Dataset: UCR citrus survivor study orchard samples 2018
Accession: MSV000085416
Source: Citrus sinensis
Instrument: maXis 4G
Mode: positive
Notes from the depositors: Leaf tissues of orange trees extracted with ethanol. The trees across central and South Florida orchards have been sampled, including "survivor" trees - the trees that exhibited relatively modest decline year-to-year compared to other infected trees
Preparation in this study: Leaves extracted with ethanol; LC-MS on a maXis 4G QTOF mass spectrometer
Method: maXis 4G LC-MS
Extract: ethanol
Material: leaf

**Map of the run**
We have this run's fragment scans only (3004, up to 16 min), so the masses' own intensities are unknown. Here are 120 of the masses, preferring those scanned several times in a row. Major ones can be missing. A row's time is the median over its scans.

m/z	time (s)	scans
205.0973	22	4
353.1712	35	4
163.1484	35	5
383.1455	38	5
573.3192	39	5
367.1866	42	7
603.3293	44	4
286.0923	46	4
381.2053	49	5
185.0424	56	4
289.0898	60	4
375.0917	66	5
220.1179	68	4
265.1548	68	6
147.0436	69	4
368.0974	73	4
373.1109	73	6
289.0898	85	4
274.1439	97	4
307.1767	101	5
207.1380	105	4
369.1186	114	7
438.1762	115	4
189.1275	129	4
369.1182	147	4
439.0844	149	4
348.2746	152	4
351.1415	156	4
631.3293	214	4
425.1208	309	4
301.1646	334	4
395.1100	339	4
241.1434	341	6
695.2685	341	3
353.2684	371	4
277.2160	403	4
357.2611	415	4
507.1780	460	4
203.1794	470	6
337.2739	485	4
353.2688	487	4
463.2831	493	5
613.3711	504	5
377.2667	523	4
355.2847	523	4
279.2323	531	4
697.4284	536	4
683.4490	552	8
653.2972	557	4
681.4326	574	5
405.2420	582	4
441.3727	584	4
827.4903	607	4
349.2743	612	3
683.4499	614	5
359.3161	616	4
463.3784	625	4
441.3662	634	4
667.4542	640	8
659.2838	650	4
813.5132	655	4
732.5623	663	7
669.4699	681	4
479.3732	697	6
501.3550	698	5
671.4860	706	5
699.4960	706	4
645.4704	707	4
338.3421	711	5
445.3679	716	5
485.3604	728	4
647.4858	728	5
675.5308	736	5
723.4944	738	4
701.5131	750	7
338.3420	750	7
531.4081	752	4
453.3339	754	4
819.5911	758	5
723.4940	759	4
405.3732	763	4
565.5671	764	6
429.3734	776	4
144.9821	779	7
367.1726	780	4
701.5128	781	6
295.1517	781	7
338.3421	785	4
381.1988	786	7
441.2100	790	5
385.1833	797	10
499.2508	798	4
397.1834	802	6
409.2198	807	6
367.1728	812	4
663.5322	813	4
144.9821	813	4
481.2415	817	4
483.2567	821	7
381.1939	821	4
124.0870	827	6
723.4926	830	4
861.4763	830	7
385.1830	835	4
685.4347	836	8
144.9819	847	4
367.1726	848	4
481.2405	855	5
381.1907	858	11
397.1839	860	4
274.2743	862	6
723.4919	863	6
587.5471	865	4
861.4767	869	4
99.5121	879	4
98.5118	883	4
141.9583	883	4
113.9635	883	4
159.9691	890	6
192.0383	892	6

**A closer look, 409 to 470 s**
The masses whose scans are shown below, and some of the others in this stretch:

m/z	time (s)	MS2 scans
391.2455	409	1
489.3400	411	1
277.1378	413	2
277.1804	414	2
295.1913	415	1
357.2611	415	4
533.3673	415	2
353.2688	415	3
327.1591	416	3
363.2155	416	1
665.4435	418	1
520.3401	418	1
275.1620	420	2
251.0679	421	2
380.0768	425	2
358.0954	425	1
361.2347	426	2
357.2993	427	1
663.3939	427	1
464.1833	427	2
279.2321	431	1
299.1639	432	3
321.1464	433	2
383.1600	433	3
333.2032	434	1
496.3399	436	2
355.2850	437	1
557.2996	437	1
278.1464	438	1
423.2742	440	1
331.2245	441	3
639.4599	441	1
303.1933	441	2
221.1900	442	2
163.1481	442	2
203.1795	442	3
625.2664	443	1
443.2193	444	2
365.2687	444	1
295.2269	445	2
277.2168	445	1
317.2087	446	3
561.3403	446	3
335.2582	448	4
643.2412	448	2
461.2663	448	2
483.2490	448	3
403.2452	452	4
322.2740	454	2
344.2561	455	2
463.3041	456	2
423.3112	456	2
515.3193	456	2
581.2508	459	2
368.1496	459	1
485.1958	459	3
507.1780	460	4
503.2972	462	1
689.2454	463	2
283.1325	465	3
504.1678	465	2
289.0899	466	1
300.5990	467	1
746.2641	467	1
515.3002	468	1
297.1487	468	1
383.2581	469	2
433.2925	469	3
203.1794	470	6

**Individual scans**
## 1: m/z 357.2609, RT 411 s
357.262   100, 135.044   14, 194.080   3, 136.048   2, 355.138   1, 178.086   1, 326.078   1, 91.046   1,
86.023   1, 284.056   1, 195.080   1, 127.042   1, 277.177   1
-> Ion formula C18H38NaO5+; adduct and structure open. Another ion of the same compound would help confirm this.

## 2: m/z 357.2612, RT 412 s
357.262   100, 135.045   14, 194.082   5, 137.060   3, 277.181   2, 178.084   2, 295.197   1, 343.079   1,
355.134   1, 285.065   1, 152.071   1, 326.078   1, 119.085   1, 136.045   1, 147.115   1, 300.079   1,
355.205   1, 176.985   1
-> Ion formula C18H38NaO5+; adduct and structure open. Another ion of the same compound would help confirm this.

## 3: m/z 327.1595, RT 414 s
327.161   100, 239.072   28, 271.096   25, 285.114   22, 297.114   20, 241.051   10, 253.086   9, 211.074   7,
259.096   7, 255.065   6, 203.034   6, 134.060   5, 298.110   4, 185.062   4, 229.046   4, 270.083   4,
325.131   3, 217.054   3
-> Precursor loses C4H8 to 271.096, C5H8 to 259.096.

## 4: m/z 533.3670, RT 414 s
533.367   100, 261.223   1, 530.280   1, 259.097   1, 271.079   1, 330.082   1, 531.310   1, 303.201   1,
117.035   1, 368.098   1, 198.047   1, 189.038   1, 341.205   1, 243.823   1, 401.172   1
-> Tentative composition C26H54NaO9+. Another ion of the same compound would help confirm this.

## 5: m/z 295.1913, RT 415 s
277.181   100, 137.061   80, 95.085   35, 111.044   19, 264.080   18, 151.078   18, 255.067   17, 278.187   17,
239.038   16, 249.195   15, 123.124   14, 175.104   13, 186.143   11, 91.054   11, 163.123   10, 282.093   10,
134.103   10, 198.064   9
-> Precursor loses H2O to 277.181. Low-mass fragments fit 163.123 C10H15N2+, 111.044 C6H7O2+, 95.085 C7H11+, 91.054 C7H7+.

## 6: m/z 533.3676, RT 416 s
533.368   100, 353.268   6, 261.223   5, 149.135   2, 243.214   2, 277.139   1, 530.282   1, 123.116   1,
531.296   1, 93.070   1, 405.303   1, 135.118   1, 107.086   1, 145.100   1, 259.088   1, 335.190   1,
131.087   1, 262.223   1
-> Low-mass fragments fit 123.116 C9H15+, 107.086 C8H11+, 93.070 C7H9+.

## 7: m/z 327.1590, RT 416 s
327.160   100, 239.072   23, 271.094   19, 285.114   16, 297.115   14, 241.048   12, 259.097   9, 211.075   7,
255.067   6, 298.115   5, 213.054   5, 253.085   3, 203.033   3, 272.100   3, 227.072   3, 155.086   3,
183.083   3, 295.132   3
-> Ion formula C20H23O4+; adduct and structure open. This scan alone may not settle the call.

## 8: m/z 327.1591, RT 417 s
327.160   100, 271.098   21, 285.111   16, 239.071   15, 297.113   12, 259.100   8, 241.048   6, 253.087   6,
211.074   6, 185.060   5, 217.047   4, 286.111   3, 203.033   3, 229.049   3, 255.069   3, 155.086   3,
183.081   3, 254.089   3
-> Ion C20H23O4+, likely [M+H]+ of C20H22O4; structure open.

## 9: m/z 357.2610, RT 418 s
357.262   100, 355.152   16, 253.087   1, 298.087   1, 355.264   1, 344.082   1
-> Tentative composition C18H38NaO5+. Another ion of the same compound would help confirm this.

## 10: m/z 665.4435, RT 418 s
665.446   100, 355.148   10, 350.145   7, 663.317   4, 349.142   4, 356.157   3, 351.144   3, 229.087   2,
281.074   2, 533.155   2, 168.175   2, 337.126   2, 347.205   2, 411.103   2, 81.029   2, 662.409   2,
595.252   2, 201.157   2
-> Low-mass fragments fit 168.175 C11H22N+.

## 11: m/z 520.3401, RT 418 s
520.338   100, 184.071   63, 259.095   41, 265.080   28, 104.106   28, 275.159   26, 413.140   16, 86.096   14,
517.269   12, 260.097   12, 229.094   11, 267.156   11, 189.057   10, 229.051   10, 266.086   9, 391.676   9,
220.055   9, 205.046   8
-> Tentative composition C26H51NO7P+.

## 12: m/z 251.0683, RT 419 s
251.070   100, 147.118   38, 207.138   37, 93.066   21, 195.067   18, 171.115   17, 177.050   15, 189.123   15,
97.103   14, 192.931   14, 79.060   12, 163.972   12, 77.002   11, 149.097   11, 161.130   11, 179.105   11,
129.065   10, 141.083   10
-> Low-mass fragments fit 129.065 C5H9N2O2+.

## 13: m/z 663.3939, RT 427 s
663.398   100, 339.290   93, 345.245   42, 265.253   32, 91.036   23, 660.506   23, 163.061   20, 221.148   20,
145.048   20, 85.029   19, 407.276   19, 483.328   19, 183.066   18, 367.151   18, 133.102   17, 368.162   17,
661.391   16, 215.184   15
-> Tentative composition C33H59O13+. This scan alone may not settle the call.

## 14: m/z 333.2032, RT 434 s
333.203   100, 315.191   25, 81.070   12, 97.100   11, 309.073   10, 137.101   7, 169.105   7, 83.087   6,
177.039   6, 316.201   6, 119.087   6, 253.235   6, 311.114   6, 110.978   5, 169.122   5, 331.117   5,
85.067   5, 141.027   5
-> Tentative composition C18H30NaO4+.

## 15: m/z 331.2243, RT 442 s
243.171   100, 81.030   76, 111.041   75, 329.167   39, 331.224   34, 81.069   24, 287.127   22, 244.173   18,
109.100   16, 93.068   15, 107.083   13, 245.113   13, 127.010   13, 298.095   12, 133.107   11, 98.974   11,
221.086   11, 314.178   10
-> Tentative composition C19H32NaO3+. (p = 0.62).
Assigned peaks:
  331.224: precursor
  243.171: C15H24NaO+ (C4H8O2 lost)
  111.041: C4H8NaO2+
  109.100: C8H13+
  81.030: C3H6NaO+

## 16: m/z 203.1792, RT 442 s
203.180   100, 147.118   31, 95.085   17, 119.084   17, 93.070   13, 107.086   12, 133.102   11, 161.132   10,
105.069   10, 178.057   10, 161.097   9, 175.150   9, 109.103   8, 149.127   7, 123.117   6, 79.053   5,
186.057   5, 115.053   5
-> Ion formula C15H23+; adduct and structure open.

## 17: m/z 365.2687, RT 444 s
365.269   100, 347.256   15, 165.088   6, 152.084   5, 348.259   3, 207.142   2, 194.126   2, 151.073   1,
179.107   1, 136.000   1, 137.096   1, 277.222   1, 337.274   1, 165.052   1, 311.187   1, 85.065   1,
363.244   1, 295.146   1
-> Ion C22H37O4+, likely [M+H]+ of C22H36O4; structure open. (p = 0.74).
Assigned peaks:
  365.269: precursor
  347.256: C22H35O3+ (H2O lost)
  337.274: C21H37O3+ (CO lost)
  179.107: C11H15O2+
  152.084: C9H12O2+•
  137.096: C9H13O+
  85.065: C5H9O+
Structure candidates for C22H36O4 [M+H]+, most likely first:
  2,4-dihydroxy-6-pentadecylbenzoic acid, CCCCCCCCCCCCCCCc1cc(O)cc(O)c1C(=O)O 13%
  10-(5-hydroxy-2-methoxy-3-pentylphenyl)decanoic acid, CCCCCc1cc(O)cc(CCCCCCCCCC(=O)O)c1OC 9%
  something else 78%

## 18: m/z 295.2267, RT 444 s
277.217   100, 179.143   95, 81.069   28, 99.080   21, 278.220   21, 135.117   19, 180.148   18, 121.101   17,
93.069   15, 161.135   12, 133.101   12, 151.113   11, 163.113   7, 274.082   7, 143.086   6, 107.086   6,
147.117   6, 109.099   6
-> Tentatively the lipid FA 18:3;O (C18H30O3, [M+H]+). (p = 0.51).
Assigned peaks:
  277.217: C18H29O2+ (H2O lost)
  179.143: C12H19O+
  147.117: C11H15+
  143.086: C11H11+
  135.117: C10H15+
  133.101: C10H13+
  121.101: C9H13+
  107.086: C8H11+
  99.080: C6H11O+
  93.069: C7H9+
  81.069: C6H9+

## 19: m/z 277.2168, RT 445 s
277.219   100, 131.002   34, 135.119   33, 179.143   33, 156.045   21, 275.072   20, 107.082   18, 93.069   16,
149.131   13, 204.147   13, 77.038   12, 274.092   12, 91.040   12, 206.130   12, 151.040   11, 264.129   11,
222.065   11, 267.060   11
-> Low-mass fragments fit 77.038 C6H5+.

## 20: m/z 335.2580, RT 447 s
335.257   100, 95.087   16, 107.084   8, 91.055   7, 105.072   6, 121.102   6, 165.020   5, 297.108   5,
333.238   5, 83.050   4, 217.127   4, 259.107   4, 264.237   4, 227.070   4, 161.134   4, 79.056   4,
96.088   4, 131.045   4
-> Tentative composition C21H35O3+.

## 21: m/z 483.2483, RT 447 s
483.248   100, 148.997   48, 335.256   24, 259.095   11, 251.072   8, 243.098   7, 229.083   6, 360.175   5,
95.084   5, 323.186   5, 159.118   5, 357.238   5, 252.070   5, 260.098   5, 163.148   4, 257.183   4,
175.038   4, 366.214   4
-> Tentatively CCC=CCC=CCC=CCCCCCCCC(=O)OCC(O)COP(=O)(O)OCC or a related isomer (C23H41O7P, [M+Na]+). (p = 0.52). Class: Glycerophospholipids. This scan alone may not settle the call.
Assigned peaks:
  483.248: precursor
  335.256: C19H36NaO3+
  259.095: C15H15O4+
  163.148: C12H19+
  159.118: C12H15+
  148.997: C2H7NaO4P+
Structure candidates for C23H41O7P [M+Na]+, most likely first:
  CCC=CCC=CCC=CCCCCCCCC(=O)OCC(O)COP(=O)(O)OCC 39%
  something else 61%

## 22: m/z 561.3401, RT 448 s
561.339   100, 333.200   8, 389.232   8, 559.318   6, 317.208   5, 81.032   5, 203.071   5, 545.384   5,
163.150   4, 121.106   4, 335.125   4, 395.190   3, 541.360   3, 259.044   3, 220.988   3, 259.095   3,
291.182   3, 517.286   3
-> Tentative composition C30H50NaO8+. This scan alone may not settle the call.

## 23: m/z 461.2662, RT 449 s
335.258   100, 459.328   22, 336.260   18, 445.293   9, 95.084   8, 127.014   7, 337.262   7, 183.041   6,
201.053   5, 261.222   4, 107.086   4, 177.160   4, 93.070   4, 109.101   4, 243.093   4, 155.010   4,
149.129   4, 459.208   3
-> Comes out with scan 21, and together they fit one molecule, C23H41O7P, as [M+Na]+ there and [M+H]+ here. Tentatively CCC=CCC=CCC=CCCCCCCCC(=O)OCC(O)COP(=O)(O)OCC or a related isomer (C23H41O7P, [M+H]+). (p = 0.50). Class: Glycerophospholipids. This scan alone may not settle the call.
Assigned peaks:
  335.258: C21H35O3+
  201.053: C5H14O6P+
  183.041: C5H12O5P+
  109.101: C8H13+
  107.086: C8H11+
  93.070: C7H9+

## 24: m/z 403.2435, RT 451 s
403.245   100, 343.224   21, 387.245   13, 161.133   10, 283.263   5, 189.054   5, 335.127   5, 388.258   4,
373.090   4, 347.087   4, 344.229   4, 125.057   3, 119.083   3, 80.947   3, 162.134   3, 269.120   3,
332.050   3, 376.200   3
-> Tentative composition C22H36NaO5+. This scan alone may not settle the call.

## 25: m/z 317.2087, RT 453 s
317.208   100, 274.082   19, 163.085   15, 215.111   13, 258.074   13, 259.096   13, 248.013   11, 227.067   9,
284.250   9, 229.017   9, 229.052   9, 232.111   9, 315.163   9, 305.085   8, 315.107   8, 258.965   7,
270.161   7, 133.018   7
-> Elutes with scan 18, and the two masses fit one molecule, C18H30O3, as [M+H]+ there and [M+Na]+ here. That would make the ion C18H30NaO3+.

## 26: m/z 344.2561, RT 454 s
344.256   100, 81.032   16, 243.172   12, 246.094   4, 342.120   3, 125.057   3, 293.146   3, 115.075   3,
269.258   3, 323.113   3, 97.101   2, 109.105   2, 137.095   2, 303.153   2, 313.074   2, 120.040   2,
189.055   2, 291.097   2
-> Ion formula C20H35NNaO2+; adduct and structure open. Another ion of the same compound would help confirm this.

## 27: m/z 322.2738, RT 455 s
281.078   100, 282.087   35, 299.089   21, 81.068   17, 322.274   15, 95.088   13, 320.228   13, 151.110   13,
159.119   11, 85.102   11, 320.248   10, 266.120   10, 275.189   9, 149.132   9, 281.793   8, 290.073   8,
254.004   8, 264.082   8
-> Ion formula C20H36NO2+; adduct and structure open. Much of the strong signal is not assigned to this ion.

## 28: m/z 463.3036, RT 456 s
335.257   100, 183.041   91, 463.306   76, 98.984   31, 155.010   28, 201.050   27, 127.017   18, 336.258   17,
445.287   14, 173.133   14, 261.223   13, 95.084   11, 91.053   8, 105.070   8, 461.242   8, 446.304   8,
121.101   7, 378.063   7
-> Low-mass fragments fit 121.101 C9H13+, 105.070 C8H9+.

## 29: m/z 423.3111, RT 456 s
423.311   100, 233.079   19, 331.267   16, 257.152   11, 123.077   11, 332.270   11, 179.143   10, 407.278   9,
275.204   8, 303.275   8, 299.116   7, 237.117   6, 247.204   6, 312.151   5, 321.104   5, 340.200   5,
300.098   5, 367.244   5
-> Tentative composition C25H43O5+. This scan alone may not settle the call.

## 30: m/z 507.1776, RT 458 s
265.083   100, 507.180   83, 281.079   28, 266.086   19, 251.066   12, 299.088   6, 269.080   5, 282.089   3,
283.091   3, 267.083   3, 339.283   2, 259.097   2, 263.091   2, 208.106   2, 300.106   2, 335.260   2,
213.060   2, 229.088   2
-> Tentative composition C30H28NaO6+. (p = 0.86).
Assigned peaks:
  507.180: precursor
  299.088: C15H16NaO5+
  281.079: C15H14NaO4+
  269.080: C16H13O4+
  265.083: C15H14NaO3+

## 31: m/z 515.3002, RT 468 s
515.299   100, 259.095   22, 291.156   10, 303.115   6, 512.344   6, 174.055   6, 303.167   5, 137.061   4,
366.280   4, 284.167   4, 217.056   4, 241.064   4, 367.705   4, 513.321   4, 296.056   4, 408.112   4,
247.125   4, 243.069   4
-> No annotation.

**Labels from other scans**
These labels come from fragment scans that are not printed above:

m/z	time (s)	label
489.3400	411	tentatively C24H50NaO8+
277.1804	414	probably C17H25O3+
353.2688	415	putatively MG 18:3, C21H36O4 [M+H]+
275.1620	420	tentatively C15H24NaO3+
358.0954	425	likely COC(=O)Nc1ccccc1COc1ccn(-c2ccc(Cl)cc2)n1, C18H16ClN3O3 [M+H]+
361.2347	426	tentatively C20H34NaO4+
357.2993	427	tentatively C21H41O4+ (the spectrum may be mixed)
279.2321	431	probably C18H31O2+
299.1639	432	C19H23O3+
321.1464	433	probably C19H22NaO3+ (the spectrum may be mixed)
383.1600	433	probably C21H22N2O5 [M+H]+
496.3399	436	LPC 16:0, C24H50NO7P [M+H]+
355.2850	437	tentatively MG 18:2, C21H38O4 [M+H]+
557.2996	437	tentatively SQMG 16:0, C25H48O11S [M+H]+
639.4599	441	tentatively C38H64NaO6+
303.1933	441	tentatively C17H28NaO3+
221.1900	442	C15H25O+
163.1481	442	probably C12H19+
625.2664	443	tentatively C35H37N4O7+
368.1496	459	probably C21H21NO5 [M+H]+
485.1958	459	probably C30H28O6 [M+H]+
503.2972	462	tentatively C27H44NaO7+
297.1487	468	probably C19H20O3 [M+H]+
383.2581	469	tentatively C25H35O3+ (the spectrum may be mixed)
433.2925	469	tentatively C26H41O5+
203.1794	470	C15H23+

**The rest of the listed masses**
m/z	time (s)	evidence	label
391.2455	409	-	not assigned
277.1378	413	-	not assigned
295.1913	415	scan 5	not assigned
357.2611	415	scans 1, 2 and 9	probably C18H38NaO5+
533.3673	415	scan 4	tentatively C26H54NaO9+
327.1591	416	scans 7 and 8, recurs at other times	probably C20H22O4 [M+H]+ (perhaps background, or a peak's tail)
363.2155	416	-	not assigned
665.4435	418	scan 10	not assigned
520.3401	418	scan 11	tentatively C26H51NO7P+
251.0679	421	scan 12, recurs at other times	not assigned (perhaps background, or a peak's tail)
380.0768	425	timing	probably [M+Na]+ of the molecule that gives 358.0954 (likely COC(=O)Nc1ccccc1COc1ccn(-c2ccc(Cl)cc2)n1)
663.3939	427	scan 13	tentatively C33H59O13+
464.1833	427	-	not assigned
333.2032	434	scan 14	tentatively C18H30NaO4+
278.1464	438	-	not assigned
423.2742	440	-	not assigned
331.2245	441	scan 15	tentatively C19H32NaO3+
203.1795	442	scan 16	probably C15H23+
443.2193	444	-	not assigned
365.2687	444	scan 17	probably C22H36O4 [M+H]+
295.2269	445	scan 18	tentatively FA 18:3;O, C18H30O3 [M+H]+
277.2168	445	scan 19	not assigned
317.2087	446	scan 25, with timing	probably [M+Na]+ of the molecule that gives 295.2269 (tentatively FA 18:3;O)
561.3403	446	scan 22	tentatively C30H50NaO8+
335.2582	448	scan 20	tentatively C21H35O3+
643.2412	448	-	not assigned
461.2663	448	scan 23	tentatively CCC=CCC=CCC=CCCCCCCCC(=O)OCC(O)COP(=O)(O)OCC or an isomer, C23H41O7P [M+H]+
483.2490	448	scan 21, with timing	probably [M+Na]+ of the molecule that gives 461.2663 (tentatively CCC=CCC=CCC=CCCCCCCCC(=O)OCC(O)COP(=O)(O)OCC or an isomer)
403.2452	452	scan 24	tentatively C22H36NaO5+
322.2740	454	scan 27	probably C20H36NO2+ (the spectrum may be mixed)
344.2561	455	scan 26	probably C20H35NNaO2+
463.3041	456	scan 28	not assigned
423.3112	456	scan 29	tentatively C25H43O5+
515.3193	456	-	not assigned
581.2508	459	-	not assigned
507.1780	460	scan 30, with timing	probably [M+Na]+ of the molecule that gives 485.1958 (C30H28O6)
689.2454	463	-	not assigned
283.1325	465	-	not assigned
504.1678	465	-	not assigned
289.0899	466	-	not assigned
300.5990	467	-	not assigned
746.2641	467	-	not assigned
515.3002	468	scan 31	not assigned

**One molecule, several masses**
- At 425 s, 2 masses probably come from one molecule, likely COC(=O)Nc1ccccc1COc1ccn(-c2ccc(Cl)cc2)n1 (C18H16ClN3O3): 358.0954 [M+H]+ and 380.0768 [M+Na]+.
- At 445 s, 2 masses probably come from one molecule, tentatively FA 18:3;O (C18H30O3): 295.2269 [M+H]+ and 317.2087 [M+Na]+.
- At 448 s, 2 masses probably come from one molecule, tentatively CCC=CCC=CCC=CCCCCCCCC(=O)OCC(O)COP(=O)(O)OCC or an isomer (C23H41O7P): 461.2663 [M+H]+ and 483.2490 [M+Na]+.
- At 459 s, 2 masses probably come from one molecule, C30H28O6: 485.1958 [M+H]+ and 507.1780 [M+Na]+.